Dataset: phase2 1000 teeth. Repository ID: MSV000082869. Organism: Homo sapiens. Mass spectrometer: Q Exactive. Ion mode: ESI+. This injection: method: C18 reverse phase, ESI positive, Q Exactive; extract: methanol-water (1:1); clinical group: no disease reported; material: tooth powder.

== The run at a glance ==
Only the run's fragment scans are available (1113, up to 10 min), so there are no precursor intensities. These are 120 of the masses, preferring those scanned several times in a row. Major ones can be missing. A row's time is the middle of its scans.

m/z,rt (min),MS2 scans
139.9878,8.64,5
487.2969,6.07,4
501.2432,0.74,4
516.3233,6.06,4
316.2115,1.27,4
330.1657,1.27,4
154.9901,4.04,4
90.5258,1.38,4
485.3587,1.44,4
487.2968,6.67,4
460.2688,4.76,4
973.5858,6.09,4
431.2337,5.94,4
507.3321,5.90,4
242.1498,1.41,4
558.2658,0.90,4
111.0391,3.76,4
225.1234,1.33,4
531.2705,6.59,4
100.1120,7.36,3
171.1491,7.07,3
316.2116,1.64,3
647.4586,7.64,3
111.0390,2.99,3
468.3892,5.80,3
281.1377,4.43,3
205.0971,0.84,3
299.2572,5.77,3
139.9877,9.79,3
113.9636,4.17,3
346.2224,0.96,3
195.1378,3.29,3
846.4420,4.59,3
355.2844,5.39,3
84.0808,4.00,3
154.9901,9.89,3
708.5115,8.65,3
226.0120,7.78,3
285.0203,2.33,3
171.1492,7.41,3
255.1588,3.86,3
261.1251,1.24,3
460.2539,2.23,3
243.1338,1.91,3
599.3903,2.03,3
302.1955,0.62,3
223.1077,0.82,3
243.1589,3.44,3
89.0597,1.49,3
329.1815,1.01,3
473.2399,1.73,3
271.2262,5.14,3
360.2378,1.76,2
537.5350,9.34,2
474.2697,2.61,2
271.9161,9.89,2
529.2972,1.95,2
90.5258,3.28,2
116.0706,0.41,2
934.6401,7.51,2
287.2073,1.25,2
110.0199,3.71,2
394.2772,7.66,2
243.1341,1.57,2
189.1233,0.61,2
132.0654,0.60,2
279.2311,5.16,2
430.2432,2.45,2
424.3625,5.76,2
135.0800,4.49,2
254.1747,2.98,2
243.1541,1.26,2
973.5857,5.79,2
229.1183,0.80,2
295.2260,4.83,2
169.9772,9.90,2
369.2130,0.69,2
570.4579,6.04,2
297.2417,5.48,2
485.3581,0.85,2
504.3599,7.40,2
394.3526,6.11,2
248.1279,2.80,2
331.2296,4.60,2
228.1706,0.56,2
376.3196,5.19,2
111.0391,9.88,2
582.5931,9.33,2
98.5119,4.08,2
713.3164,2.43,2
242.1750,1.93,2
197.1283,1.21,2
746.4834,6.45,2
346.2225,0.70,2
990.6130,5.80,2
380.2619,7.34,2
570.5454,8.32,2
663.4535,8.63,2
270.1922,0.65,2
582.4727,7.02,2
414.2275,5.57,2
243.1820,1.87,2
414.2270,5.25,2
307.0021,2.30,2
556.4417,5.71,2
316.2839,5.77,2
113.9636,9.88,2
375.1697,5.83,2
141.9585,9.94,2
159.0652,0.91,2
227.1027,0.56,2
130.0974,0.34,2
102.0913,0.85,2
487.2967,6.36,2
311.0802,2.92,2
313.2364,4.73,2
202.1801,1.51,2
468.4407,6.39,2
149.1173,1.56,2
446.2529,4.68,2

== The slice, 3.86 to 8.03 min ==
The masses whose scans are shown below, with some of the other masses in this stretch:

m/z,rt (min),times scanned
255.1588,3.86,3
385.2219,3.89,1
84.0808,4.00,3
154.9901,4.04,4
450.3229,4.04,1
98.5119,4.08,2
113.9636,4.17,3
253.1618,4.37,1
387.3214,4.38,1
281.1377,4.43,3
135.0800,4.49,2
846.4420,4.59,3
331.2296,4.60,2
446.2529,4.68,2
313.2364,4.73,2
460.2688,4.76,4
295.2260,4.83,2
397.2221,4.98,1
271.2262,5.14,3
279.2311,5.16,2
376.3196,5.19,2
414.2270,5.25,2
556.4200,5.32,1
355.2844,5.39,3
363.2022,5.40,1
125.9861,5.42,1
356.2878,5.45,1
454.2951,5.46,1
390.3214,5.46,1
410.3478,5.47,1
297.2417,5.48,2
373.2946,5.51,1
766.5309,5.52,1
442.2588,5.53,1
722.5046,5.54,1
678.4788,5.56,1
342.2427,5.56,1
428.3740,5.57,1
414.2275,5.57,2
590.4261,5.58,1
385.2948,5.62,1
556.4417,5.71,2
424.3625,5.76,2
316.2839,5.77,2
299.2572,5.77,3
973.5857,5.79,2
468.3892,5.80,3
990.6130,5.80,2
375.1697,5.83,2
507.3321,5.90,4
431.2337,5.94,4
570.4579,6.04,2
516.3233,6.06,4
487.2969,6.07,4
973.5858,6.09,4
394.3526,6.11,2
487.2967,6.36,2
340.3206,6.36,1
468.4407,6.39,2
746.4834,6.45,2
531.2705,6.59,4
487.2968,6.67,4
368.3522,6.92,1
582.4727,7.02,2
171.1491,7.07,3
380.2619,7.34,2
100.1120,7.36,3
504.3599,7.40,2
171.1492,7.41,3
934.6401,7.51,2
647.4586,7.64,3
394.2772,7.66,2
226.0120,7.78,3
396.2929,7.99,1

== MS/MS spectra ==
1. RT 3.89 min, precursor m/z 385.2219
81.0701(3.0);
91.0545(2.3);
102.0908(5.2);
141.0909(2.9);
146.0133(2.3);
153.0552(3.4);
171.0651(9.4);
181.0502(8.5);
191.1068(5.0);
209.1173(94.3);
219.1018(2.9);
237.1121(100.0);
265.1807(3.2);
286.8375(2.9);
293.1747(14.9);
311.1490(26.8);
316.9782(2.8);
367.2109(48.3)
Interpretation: Ion C20H33O7+, likely [M+H]+ of C20H32O7; structure open.
Assigned peaks:
  m/z 171.0651 C8H11O4+
  m/z 181.0502 C9H9O4+
  m/z 191.1068 C12H15O2+ (C8H18O5 lost)
  m/z 209.1173 C12H17O3+ (C8H16O4 lost)
  m/z 237.1121 C13H17O4+ (C7H16O3 lost)
  m/z 293.1747 C17H25O4+ (C3H8O3 lost)
  m/z 311.1490 C16H23O6+ (C4H10O lost)
  m/z 367.2109 C20H31O6+ (H2O lost)

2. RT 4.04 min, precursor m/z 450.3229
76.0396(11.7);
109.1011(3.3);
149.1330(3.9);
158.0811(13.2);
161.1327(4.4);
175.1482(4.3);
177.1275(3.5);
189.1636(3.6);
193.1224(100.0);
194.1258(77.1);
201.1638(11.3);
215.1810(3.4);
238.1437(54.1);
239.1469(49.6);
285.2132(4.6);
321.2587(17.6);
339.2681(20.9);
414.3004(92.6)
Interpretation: [M+H]+ of C26H43NO5: Glycoursodeoxycholic acid, CC(CCC(=O)NCC(=O)O)C1CCC2C3C(O)CC4CC(O)CCC4(C)C3CCC12C, or an isomer much like it. Likely class: Steroids and steroid derivatives.
Assigned peaks:
  m/z 76.0396 C2H6NO2+
  m/z 158.0811 C7H12NO3+
  m/z 161.1327 C12H17+
  m/z 175.1482 C13H19+
  m/z 193.1224 C12H17O2+
  m/z 201.1638 C15H21+
  m/z 238.1437 C13H20NO3+
  m/z 321.2587 C24H33+
  m/z 339.2681 C24H35O+
  m/z 414.3004 C26H40NO3+ (2 H2O lost)

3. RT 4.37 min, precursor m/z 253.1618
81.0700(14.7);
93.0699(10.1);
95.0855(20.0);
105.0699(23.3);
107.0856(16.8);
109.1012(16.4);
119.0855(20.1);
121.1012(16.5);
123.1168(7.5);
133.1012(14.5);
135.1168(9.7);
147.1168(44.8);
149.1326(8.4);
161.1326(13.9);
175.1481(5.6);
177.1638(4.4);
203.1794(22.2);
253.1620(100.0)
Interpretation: Tentative composition C15H25OS+.
Assigned peaks:
  m/z 81.0700 C6H9+ (C9H16OS lost)
  m/z 93.0699 C7H9+ (C8H16OS lost)
  m/z 95.0855 C7H11+ (C8H14OS lost)
  m/z 105.0699 C8H9+ (C7H16OS lost)
  m/z 107.0856 C8H11+ (C7H14OS lost)
  m/z 109.1012 C8H13+ (C7H12OS lost)
  m/z 119.0855 C9H11+ (C6H14OS lost)
  m/z 121.1012 C9H13+ (C6H12OS lost)
  m/z 123.1168 C9H15+ (C6H10OS lost)
  m/z 133.1012 C10H13+ (C5H12OS lost)
  m/z 135.1168 C10H15+ (C5H10OS lost)
  m/z 147.1168 C11H15+ (C4H10OS lost)
  m/z 149.1326 C11H17+ (C4H8OS lost)
  m/z 161.1326 C12H17+ (C3H8OS lost)
  m/z 175.1481 C13H19+ (C2H6OS lost)
  m/z 177.1638 C13H21+ (C2H4OS lost)
  m/z 203.1794 C15H23+ (H2OS lost)
  m/z 253.1620 C15H25OS+ (precursor)

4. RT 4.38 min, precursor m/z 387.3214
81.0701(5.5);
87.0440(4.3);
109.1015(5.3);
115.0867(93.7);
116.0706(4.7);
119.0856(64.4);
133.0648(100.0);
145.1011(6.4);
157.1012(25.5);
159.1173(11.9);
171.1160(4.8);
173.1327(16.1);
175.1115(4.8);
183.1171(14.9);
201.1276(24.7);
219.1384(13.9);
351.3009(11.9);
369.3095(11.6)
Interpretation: Ion C21H43N2O4+, likely [M+H]+ of C21H42N2O4; structure open.
Assigned peaks:
  m/z 81.0701 C6H9+
  m/z 87.0440 C4H7O2+
  m/z 109.1015 C8H13+
  m/z 115.0867 C5H11N2O+
  m/z 116.0706 C5H10NO2+
  m/z 119.0856 C9H11+
  m/z 133.0648 C9H9O+
  m/z 145.1011 C11H13+
  m/z 157.1012 C12H13+
  m/z 159.1173 C12H15+
  m/z 171.1160 C13H15+
  m/z 173.1327 C13H17+
  m/z 175.1115 C12H15O+
  m/z 183.1171 C14H15+
  m/z 201.1276 C14H17O+
  m/z 351.3009 C21H39N2O2+ (2 H2O lost)
  m/z 369.3095 C21H41N2O3+ (H2O lost)

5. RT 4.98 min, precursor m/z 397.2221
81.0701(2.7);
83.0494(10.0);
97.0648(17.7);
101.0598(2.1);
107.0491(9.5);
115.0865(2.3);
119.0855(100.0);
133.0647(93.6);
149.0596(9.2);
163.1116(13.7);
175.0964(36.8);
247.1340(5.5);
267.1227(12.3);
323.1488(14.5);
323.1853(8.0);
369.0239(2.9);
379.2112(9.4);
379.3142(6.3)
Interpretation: Tentative composition C21H33O7+.
Assigned peaks:
  m/z 83.0494 C5H7O+
  m/z 97.0648 C6H9O+
  m/z 107.0491 C7H7O+
  m/z 119.0855 C9H11+
  m/z 133.0647 C9H9O+
  m/z 149.0596 C9H9O2+
  m/z 163.1116 C11H15O+
  m/z 175.0964 C8H15O4+
  m/z 247.1340 C15H19O3+ (C6H14O4 lost)
  m/z 267.1227 C14H19O5+ (C7H14O2 lost)
  m/z 323.1488 C17H23O6+ (C4H10O lost)
  m/z 323.1853 C18H27O5+ (C3H6O2 lost)
  m/z 379.2112 C21H31O6+ (H2O lost)

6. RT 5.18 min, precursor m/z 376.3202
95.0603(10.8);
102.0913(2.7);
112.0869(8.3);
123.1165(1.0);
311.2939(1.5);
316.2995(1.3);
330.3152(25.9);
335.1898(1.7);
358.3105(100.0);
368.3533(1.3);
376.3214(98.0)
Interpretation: Ion formula C24H42NO2+; adduct and structure open.
Assigned peaks:
  m/z 330.3152 C23H40N+ (CH2O2 lost)
  m/z 358.3105 C24H40NO+ (H2O lost)
  m/z 376.3214 C24H42NO2+ (precursor)

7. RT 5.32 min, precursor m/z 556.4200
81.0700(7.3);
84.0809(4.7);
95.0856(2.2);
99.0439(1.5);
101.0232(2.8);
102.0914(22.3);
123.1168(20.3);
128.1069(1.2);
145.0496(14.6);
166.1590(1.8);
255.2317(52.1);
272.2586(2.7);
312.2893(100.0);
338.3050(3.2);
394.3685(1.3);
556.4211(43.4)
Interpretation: Ion C31H58NO7+, likely [M+H]+ of C31H57NO7; structure open.
Assigned peaks:
  m/z 81.0700 C6H9+
  m/z 84.0809 C5H10N+
  m/z 102.0914 C5H12NO+
  m/z 123.1168 C9H15+
  m/z 145.0496 C6H9O4+
  m/z 255.2317 C16H31O2+
  m/z 312.2893 C19H38NO2+
  m/z 556.4211 C31H58NO7+ (precursor)
Ranked candidates for C31H57NO7 [M+H]+:
  CCCCCCCCCCCCCC(=O)OCCN1C(C)(C)CC(OC(=O)CCC(=O)OCCO)CC1(C)C (in silico): 0.18
  something else: 0.82

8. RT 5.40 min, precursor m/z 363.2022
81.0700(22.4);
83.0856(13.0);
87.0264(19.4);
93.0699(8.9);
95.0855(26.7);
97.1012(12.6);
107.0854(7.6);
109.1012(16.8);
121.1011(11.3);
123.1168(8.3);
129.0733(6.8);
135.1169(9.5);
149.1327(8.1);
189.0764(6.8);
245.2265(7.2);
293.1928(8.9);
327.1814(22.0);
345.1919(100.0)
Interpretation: Precursor loses H2O to 345.1919, 2 H2O to 327.1814. Fragments with one fitting formula: 149.1327 C11H17+, 135.1169 C10H15+, 123.1168 C9H15+, 121.1011 C9H13+, 109.1012 C8H13+, 107.0854 C8H11+, 97.1012 C7H13+, 95.0855 C7H11+, 93.0699 C7H9+, 83.0856 C6H11+, 81.0700 C6H9+. Candidate ion formulas, none certain: C17H31O8+, score 0.48; C18H27N4O4+, score 0.46. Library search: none.

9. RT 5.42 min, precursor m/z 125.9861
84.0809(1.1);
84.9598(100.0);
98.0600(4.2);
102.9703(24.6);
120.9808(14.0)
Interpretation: Reads as calcium adduct ion (CaC3H4NO2+).

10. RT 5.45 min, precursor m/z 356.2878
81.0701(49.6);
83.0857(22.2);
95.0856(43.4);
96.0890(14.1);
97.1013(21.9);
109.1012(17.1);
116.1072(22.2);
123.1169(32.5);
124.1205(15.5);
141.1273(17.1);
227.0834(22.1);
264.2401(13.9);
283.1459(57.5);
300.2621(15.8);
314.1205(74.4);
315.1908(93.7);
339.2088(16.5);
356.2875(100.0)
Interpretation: Ion formula C21H39O4+; adduct and structure open. The selected precursor is its M+1 isotope peak.

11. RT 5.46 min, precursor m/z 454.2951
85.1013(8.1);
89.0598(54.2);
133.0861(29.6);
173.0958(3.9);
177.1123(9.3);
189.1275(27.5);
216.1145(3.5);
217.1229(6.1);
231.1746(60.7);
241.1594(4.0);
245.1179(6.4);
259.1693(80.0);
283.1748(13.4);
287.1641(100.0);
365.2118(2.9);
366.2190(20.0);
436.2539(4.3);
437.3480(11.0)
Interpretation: Ion C28H40NO4+, likely [M+NH4]+ of C28H36O4; structure open.
Assigned peaks:
  m/z 85.1013 C6H13+
  m/z 189.1275 C13H17O+
  m/z 217.1229 C14H17O2+
  m/z 231.1746 C16H23O+
  m/z 241.1594 C17H21O+
  m/z 245.1179 C15H17O3+
  m/z 259.1693 C17H23O2+ (C11H17NO2 lost)
  m/z 287.1641 C18H23O3+ (C10H17NO lost)
  m/z 366.2190 C24H30O3+•

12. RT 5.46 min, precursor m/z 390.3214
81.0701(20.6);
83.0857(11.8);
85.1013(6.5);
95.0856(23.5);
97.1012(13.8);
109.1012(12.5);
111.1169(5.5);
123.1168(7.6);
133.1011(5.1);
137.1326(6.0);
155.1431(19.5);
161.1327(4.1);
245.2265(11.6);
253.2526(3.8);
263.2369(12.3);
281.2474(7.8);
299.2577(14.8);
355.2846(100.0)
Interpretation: Likely the lipid MG 18:1;O (C21H40O5, [M+NH4]+).
Assigned peaks:
  m/z 81.0701 C6H9+
  m/z 83.0857 C6H11+
  m/z 85.1013 C6H13+
  m/z 95.0856 C7H11+
  m/z 97.1012 C7H13+
  m/z 109.1012 C8H13+
  m/z 111.1169 C8H15+
  m/z 123.1168 C9H15+
  m/z 133.1011 C10H13+
  m/z 137.1326 C10H17+
  m/z 155.1431 C10H19O+
  m/z 161.1327 C12H17+
  m/z 245.2265 C18H29+
  m/z 263.2369 C18H31O+
  m/z 281.2474 C18H33O2+
  m/z 299.2577 C18H35O3+ (C3H9NO2 lost)
  m/z 355.2846 C21H39O4+ (H2O + NH3 lost)

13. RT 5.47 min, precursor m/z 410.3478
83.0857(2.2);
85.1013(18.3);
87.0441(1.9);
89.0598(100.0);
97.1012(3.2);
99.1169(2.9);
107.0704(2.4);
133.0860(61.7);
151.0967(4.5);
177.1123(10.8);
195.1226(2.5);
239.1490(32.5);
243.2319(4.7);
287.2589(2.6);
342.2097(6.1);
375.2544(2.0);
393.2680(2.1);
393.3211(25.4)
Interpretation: [M+NH4]+ of C21H44O6; a weak lead is 2-[2-[2-[2-(2-undecoxyethoxy)ethoxy]ethoxy]ethoxy]ethanol, CCCCCCCCCCCOCCOCCOCCOCCOCCO or something close to it. Likely class: Organooxygen compounds.
Assigned peaks:
  m/z 85.1013 C6H13+
  m/z 151.0967 C6H15O4+
  m/z 239.1490 C10H23O6+ (C11H25N lost)
  m/z 393.3211 C21H45O6+ (NH3 lost)

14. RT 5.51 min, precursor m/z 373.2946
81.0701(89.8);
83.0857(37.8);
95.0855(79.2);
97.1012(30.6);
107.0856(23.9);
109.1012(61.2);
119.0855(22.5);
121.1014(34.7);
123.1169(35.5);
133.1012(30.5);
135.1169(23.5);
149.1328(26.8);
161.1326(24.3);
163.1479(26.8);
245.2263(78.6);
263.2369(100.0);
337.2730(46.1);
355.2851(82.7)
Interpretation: Elutes with scan 12, and the two masses fit one molecule, C21H40O5, as [M+NH4]+ there and [M+H]+ here. Tentatively the lipid MG 18:1;O (C21H40O5, [M+H]+).
Assigned peaks:
  m/z 81.0701 C6H9+
  m/z 83.0857 C6H11+
  m/z 95.0855 C7H11+
  m/z 97.1012 C7H13+
  m/z 107.0856 C8H11+
  m/z 109.1012 C8H13+
  m/z 119.0855 C9H11+
  m/z 121.1014 C9H13+
  m/z 123.1169 C9H15+
  m/z 133.1012 C10H13+
  m/z 135.1169 C10H15+
  m/z 149.1328 C11H17+
  m/z 161.1326 C12H17+
  m/z 163.1479 C12H19+
  m/z 245.2263 C18H29+
  m/z 263.2369 C18H31O+
  m/z 337.2730 C21H37O3+ (2 H2O lost)
  m/z 355.2851 C21H39O4+ (H2O lost)

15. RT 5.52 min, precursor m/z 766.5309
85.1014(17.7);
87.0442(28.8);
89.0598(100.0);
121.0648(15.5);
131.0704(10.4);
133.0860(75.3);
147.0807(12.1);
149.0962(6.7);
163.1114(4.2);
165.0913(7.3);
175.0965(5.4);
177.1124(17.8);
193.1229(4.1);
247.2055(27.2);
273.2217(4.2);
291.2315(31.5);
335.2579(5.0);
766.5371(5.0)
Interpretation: [M+NH4]+ of C39H72O13; a weak lead is CCCCCCCCCc1ccc(OCCOCCOCCOCCOCCOCCOCCOCCOCCOCCOCCOCCO)cc1 or something close to it.
Assigned peaks:
  m/z 85.1014 C6H13+
  m/z 87.0442 C4H7O2+
  m/z 89.0598 C4H9O2+
  m/z 121.0648 C8H9O+
  m/z 131.0704 C6H11O3+
  m/z 133.0860 C6H13O3+
  m/z 147.0807 C10H11O+
  m/z 149.0962 C10H13O+
  m/z 163.1114 C11H15O+
  m/z 165.0913 C10H13O2+
  m/z 175.0965 C8H15O4+
  m/z 177.1124 C8H17O4+
  m/z 193.1229 C12H17O2+
  m/z 247.2055 C17H27O+
  m/z 273.2217 C19H29O+
  m/z 291.2315 C19H31O2+
  m/z 335.2579 C21H35O3+
  m/z 766.5371 C39H76NO13+ (precursor)
Ranked candidates for C39H72O13 [M+NH4]+:
  CCCCCCCCCc1ccc(OCCOCCOCCOCCOCCOCCOCCOCCOCCOCCOCCOCCO)cc1: 0.33
  CCCCCCC(C)(C)c1ccc(OCCOCCOCCOCCOCCOCCOCCOCCOCCOCCOCCOCCO)cc1: 0.04
  something else: 0.63

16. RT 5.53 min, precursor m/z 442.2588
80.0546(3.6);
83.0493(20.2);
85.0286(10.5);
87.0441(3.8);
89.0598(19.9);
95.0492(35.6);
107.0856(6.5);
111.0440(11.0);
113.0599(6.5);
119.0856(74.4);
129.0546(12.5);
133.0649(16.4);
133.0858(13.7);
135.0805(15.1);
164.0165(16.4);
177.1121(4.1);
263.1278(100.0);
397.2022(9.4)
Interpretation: Tentative composition C26H36NO5+. This ion alone may not settle the call.
Assigned peaks:
  m/z 83.0493 C5H7O+
  m/z 85.0286 C4H5O2+
  m/z 95.0492 C6H7O+
  m/z 107.0856 C8H11+
  m/z 111.0440 C6H7O2+
  m/z 113.0599 C6H9O2+
  m/z 119.0856 C9H11+
  m/z 129.0546 C6H9O3+
  m/z 133.0649 C9H9O+
  m/z 135.0805 C9H11O+
  m/z 263.1278 C15H19O4+ (C11H17NO lost)
  m/z 397.2022 C24H29O5+ (C2H7N lost)

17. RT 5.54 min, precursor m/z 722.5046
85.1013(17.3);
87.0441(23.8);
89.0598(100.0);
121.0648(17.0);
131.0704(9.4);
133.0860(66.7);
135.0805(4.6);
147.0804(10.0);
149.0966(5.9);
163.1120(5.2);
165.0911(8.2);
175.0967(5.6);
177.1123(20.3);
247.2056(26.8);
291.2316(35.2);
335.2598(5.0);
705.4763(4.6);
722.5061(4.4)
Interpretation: [M+NH4]+ of C37H68O12; a weak lead is CCCCCCCCCc1ccc(OCCOCCOCCOCCOCCOCCOCCOCCOCCOCCOCCO)cc1 or something close to it. Likely class: Phenol ethers.
Assigned peaks:
  m/z 85.1013 C6H13+
  m/z 87.0441 C4H7O2+
  m/z 89.0598 C4H9O2+
  m/z 121.0648 C8H9O+
  m/z 131.0704 C6H11O3+
  m/z 133.0860 C6H13O3+
  m/z 135.0805 C9H11O+
  m/z 147.0804 C10H11O+
  m/z 149.0966 C10H13O+
  m/z 163.1120 C11H15O+
  m/z 165.0911 C10H13O2+
  m/z 175.0967 C8H15O4+
  m/z 177.1123 C8H17O4+
  m/z 247.2056 C17H27O+
  m/z 291.2316 C19H31O2+
  m/z 335.2598 C21H35O3+
  m/z 705.4763 C37H69O12+ (NH3 lost)
  m/z 722.5061 C37H72NO12+ (precursor)
Ranked candidates for C37H68O12 [M+NH4]+:
  CCCCCCCCCc1ccc(OCCOCCOCCOCCOCCOCCOCCOCCOCCOCCOCCO)cc1: 0.37
  CCCCCCC(C)(C)c1ccc(OCCOCCOCCOCCOCCOCCOCCOCCOCCOCCOCCO)cc1: 0.11
  CCC(C)CCC(CC)c1ccc(OCCOCCOCCOCCOCCOCCOCCOCCOCCOCCOCCO)cc1: 0.06
  something else: 0.46

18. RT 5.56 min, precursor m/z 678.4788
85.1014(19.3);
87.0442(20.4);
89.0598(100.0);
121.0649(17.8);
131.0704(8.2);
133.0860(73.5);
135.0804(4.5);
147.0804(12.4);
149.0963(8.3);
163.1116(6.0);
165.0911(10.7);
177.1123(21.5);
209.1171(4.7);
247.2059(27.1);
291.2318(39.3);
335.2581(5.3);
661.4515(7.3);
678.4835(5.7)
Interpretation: [M+NH4]+ of C35H64O11; a weak lead is CCCCCCCCCc1ccc(OCCOCCOCCOCCOCCOCCOCCOCCOCCOCCO)cc1 or something close to it. Likely class: Phenol ethers.
Assigned peaks:
  m/z 85.1014 C6H13+
  m/z 87.0442 C4H7O2+
  m/z 89.0598 C4H9O2+
  m/z 121.0649 C8H9O+
  m/z 131.0704 C6H11O3+
  m/z 133.0860 C6H13O3+
  m/z 135.0804 C9H11O+
  m/z 147.0804 C10H11O+
  m/z 149.0963 C10H13O+
  m/z 163.1116 C11H15O+
  m/z 165.0911 C10H13O2+
  m/z 177.1123 C8H17O4+
  m/z 209.1171 C12H17O3+
  m/z 247.2059 C17H27O+
  m/z 291.2318 C19H31O2+
  m/z 335.2581 C21H35O3+
  m/z 661.4515 C35H65O11+ (NH3 lost)
  m/z 678.4835 C35H68NO11+ (precursor)
Ranked candidates for C35H64O11 [M+NH4]+:
  CCCCCCCCCc1ccc(OCCOCCOCCOCCOCCOCCOCCOCCOCCOCCO)cc1: 0.18
  CCCCCCC(C)(C)c1ccc(OCCOCCOCCOCCOCCOCCOCCOCCOCCOCCO)cc1: 0.14
  CC(C)CC(C)CC(C)c1ccc(OCCOCCOCCOCCOCCOCCOCCOCCOCCOCCO)cc1: 0.06
  something else: 0.62

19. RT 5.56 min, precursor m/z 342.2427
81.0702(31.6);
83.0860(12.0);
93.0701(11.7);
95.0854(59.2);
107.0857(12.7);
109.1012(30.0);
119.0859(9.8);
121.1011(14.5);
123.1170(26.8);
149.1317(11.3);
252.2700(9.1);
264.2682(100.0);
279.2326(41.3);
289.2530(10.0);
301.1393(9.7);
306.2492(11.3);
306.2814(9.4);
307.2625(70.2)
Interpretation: Tentative composition C22H32NO2+. A better scan would help confirm this.

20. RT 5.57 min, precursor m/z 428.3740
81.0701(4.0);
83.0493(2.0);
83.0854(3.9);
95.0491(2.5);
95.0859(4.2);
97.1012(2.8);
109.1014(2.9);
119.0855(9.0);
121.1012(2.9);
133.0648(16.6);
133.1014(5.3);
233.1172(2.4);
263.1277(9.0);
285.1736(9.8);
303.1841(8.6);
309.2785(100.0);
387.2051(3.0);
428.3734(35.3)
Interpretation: Ion C25H50NO4+, likely [M]+ of C25H50NO4; structure open.
Assigned peaks:
  m/z 95.0859 C7H11+
  m/z 119.0855 C9H11+
  m/z 133.0648 C9H9O+
  m/z 133.1014 C10H13+
  m/z 309.2785 C20H37O2+ (C5H13NO2 lost)
  m/z 428.3734 C25H50NO4+ (precursor)
Ranked candidates for C25H50NO4 [M]+:
  CCCCCCCCC=CCCCCCCCC(=O)OCC[N+](C)(CCO)CCO: 0.10
  something else: 0.90

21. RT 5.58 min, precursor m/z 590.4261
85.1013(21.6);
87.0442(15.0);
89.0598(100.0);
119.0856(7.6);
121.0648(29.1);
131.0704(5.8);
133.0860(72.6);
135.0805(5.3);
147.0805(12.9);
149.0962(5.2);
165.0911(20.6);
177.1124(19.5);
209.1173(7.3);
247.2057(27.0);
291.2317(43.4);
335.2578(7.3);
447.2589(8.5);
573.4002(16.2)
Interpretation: [M+NH4]+ of C31H56O9; a weak lead is CCCCCCCCCc1ccc(OCCOCCOCCOCCOCCOCCOCCOCCO)cc1 or something close to it. Likely class: Phenol ethers.
Assigned peaks:
  m/z 85.1013 C6H13+
  m/z 87.0442 C4H7O2+
  m/z 119.0856 C9H11+
  m/z 121.0648 C8H9O+
  m/z 131.0704 C6H11O3+
  m/z 135.0805 C9H11O+
  m/z 147.0805 C10H11O+
  m/z 149.0962 C10H13O+
  m/z 165.0911 C10H13O2+
  m/z 209.1173 C12H17O3+
  m/z 247.2057 C17H27O+
  m/z 291.2317 C19H31O2+
  m/z 447.2589 C22H39O9+ (C9H21N lost)
  m/z 573.4002 C31H57O9+ (NH3 lost)
Ranked candidates for C31H56O9 [M+NH4]+:
  CCCCCCCCCc1ccc(OCCOCCOCCOCCOCCOCCOCCOCCO)cc1: 0.30
  CCCCCCC(C)(C)c1ccc(OCCOCCOCCOCCOCCOCCOCCOCCO)cc1: 0.20
  something else: 0.50

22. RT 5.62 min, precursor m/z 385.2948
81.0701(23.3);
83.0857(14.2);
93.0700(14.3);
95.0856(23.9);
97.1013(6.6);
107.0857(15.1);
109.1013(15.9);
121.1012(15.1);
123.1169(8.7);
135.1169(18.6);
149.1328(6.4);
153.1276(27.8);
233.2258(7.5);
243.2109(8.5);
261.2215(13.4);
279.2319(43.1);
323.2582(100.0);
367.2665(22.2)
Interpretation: Ion C22H41O5+, likely [M+H]+ of C22H40O5; structure open.
Assigned peaks:
  m/z 81.0701 C6H9+
  m/z 83.0857 C6H11+
  m/z 93.0700 C7H9+
  m/z 95.0856 C7H11+
  m/z 97.1013 C7H13+
  m/z 107.0857 C8H11+
  m/z 109.1013 C8H13+
  m/z 121.1012 C9H13+
  m/z 123.1169 C9H15+
  m/z 135.1169 C10H15+
  m/z 149.1328 C11H17+
  m/z 153.1276 C10H17O+
  m/z 233.2258 C17H29+ (C5H12O5 lost)
  m/z 279.2319 C18H31O2+ (C4H10O3 lost)
  m/z 323.2582 C20H35O3+ (C2H6O2 lost)
Ranked candidates for C22H40O5 [M+H]+:
  CCCCCCCC=CC(=O)CCCCCCCC(=O)OCCOCCO (in silico): 0.09
  CCCCCC=CCC1OC1CCCCCCCC(=O)OCCOCCO (in silico): 0.04
  something else: 0.87

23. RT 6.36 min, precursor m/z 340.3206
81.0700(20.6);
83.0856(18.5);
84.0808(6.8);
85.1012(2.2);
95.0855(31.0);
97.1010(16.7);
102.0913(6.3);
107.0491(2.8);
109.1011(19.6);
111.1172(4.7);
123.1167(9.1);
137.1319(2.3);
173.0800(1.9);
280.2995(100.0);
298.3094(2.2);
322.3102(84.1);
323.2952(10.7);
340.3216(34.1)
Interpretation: Ion C21H42NO2+, likely [M+H]+ of C21H41NO2; structure open.
Assigned peaks:
  m/z 81.0700 C6H9+
  m/z 83.0856 C6H11+
  m/z 84.0808 C5H10N+
  m/z 95.0855 C7H11+
  m/z 97.1010 C7H13+
  m/z 102.0913 C5H12NO+
  m/z 109.1011 C8H13+
  m/z 111.1172 C8H15+
  m/z 123.1167 C9H15+
  m/z 280.2995 C19H38N+ (C2H4O2 lost)
  m/z 322.3102 C21H40NO+ (H2O lost)
  m/z 323.2952 C21H39O2+ (NH3 lost)
  m/z 340.3216 C21H42NO2+ (precursor)
Ranked candidates for C21H41NO2 [M+H]+:
  N-[(E,2S,3R)-3-hydroxynonadec-5-en-2-yl]acetamide, CCCCCCCCCCCCCC=CCC(O)C(C)NC(C)=O: 0.18
  something else: 0.82

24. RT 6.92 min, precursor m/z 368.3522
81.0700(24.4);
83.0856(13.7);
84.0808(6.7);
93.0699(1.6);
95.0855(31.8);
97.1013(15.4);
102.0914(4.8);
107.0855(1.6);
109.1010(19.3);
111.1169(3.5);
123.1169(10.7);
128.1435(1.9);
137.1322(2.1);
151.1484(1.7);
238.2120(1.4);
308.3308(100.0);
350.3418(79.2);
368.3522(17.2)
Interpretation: Ion formula C23H46NO2+; adduct and structure open.
Assigned peaks:
  m/z 81.0700 C6H9+
  m/z 83.0856 C6H11+
  m/z 84.0808 C5H10N+
  m/z 95.0855 C7H11+
  m/z 97.1013 C7H13+
  m/z 102.0914 C5H12NO+
  m/z 109.1010 C8H13+
  m/z 123.1169 C9H15+
  m/z 308.3308 C21H42N+ (C2H4O2 lost)
  m/z 350.3418 C23H44NO+ (H2O lost)
  m/z 368.3522 C23H46NO2+ (precursor)

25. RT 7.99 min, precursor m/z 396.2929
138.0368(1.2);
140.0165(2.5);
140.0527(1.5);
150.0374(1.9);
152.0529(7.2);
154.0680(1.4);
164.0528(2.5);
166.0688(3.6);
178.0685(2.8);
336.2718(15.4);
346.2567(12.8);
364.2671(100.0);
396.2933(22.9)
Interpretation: Ion C23H42NO2S+, likely [M+H]+ of C23H41NO2S; structure open.
Assigned peaks:
  m/z 152.0529 C8H10NS+
  m/z 336.2718 C21H38NS+ (C2H4O2 lost)
  m/z 346.2567 C22H36NS+
  m/z 364.2671 C22H38NOS+ (CH4O lost)
  m/z 396.2933 C23H42NO2S+ (precursor)

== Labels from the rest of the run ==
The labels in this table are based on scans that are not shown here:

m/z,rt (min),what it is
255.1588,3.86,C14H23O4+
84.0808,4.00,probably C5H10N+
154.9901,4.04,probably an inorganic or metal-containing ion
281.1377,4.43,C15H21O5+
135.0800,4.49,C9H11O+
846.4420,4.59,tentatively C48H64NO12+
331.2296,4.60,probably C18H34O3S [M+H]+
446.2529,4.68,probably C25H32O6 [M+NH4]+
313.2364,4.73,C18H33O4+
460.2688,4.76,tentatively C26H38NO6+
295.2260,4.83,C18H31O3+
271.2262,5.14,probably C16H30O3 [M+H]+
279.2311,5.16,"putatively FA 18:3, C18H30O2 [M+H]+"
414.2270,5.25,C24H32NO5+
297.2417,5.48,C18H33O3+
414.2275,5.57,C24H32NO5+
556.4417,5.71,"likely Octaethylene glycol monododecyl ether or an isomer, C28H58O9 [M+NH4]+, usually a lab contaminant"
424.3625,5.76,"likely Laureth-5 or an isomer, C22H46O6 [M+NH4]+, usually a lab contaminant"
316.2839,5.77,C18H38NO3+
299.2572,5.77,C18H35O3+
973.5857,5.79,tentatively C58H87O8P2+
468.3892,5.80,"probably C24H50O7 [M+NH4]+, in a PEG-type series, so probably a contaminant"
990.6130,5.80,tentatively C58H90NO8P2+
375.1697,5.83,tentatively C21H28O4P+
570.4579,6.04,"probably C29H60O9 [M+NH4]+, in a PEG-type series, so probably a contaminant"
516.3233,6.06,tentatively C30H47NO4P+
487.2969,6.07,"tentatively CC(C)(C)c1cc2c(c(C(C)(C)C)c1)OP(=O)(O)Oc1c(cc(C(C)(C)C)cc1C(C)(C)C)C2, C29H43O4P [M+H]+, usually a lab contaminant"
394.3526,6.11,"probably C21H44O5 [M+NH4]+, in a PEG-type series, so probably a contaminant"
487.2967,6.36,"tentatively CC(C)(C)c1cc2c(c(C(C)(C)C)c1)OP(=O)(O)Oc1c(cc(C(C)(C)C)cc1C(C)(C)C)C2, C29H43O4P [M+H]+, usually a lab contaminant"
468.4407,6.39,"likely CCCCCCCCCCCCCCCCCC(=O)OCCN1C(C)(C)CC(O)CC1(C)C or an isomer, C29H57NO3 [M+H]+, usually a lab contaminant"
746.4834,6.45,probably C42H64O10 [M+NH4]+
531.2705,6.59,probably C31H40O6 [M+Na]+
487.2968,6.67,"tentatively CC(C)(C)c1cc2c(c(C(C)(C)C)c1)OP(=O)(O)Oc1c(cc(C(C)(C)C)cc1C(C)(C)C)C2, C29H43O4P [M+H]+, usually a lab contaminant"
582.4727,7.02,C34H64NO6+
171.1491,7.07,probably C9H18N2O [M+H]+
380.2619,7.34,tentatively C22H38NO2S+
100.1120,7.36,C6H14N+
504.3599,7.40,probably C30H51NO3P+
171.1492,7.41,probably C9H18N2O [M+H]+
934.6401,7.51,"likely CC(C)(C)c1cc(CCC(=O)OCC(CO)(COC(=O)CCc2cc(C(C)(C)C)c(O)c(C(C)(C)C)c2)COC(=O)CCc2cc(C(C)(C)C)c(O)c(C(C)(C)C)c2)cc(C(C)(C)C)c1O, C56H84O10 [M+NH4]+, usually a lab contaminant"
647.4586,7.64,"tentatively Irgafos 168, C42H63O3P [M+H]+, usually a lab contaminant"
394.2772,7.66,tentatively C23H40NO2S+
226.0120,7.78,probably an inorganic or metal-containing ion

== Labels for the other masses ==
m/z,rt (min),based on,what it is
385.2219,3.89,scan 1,probably C20H32O7 [M+H]+
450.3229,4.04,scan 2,"Glycoursodeoxycholic acid or an isomer, C26H43NO5 [M+H]+"
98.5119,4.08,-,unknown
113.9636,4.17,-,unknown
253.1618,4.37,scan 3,tentatively C15H25OS+
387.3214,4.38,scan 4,probably C21H42N2O4 [M+H]+
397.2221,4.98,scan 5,tentatively C21H33O7+
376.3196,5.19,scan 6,C24H42NO2+
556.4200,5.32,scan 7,probably C31H57NO7 [M+H]+
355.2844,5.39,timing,probably [M+H-H2O]+ of the molecule that gives 390.3214 (likely MG 18:1;O)
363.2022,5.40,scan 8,unknown
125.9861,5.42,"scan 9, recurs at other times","probably a calcium adduct ion (perhaps background, or a peak's tail)"
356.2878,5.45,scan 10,perhaps an isotope peak of C21H39O4+
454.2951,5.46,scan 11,probably C28H36O4 [M+NH4]+
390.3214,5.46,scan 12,"likely MG 18:1;O, C21H40O5 [M+NH4]+"
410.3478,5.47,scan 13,"tentatively 2-[2-[2-[2-(2-undecoxyethoxy)ethoxy]ethoxy]ethoxy]ethanol or an isomer, C21H44O6 [M+NH4]+, usually a lab contaminant"
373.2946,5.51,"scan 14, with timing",probably [M+H]+ of the molecule that gives 390.3214 (likely MG 18:1;O)
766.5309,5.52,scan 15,"tentatively CCCCCCCCCc1ccc(OCCOCCOCCOCCOCCOCCOCCOCCOCCOCCOCCOCCO)cc1 or an isomer, C39H72O13 [M+NH4]+, usually a lab contaminant"
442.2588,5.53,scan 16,tentatively C26H36NO5+
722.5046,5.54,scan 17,"tentatively CCCCCCCCCc1ccc(OCCOCCOCCOCCOCCOCCOCCOCCOCCOCCOCCO)cc1 or an isomer, C37H68O12 [M+NH4]+, usually a lab contaminant"
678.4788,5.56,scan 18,"tentatively CCCCCCCCCc1ccc(OCCOCCOCCOCCOCCOCCOCCOCCOCCOCCO)cc1 or an isomer, C35H64O11 [M+NH4]+, usually a lab contaminant"
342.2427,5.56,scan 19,tentatively C22H32NO2+
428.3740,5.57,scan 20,probably C25H50NO4 [M]+
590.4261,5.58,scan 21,"tentatively CCCCCCCCCc1ccc(OCCOCCOCCOCCOCCOCCOCCOCCO)cc1 or an isomer, C31H56O9 [M+NH4]+, usually a lab contaminant"
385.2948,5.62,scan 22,probably C22H40O5 [M+H]+
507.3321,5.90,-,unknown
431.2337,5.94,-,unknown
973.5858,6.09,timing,"probably [2M+H]+ of the molecule that gives 487.2969 (C29H43O4P), usually a lab contaminant"
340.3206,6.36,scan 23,probably C21H41NO2 [M+H]+
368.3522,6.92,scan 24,C23H46NO2+
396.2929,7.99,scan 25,probably C23H41NO2S [M+H]+

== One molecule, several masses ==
- At 5.46 min, 3 masses probably come from one molecule, likely MG 18:1;O (C21H40O5): 390.3214 [M+NH4]+, 373.2946 [M+H]+ and 355.2844 [M+H-H2O]+.
- At 6.07 min, 2 masses probably come from one molecule, tentatively CC(C)(C)c1cc2c(c(C(C)(C)C)c1)OP(=O)(O)Oc1c(cc(C(C)(C)C)cc1C(C)(C)C)C2 (C29H43O4P), usually a lab contaminant: 487.2969 [M+H]+ and 973.5858 [2M+H]+.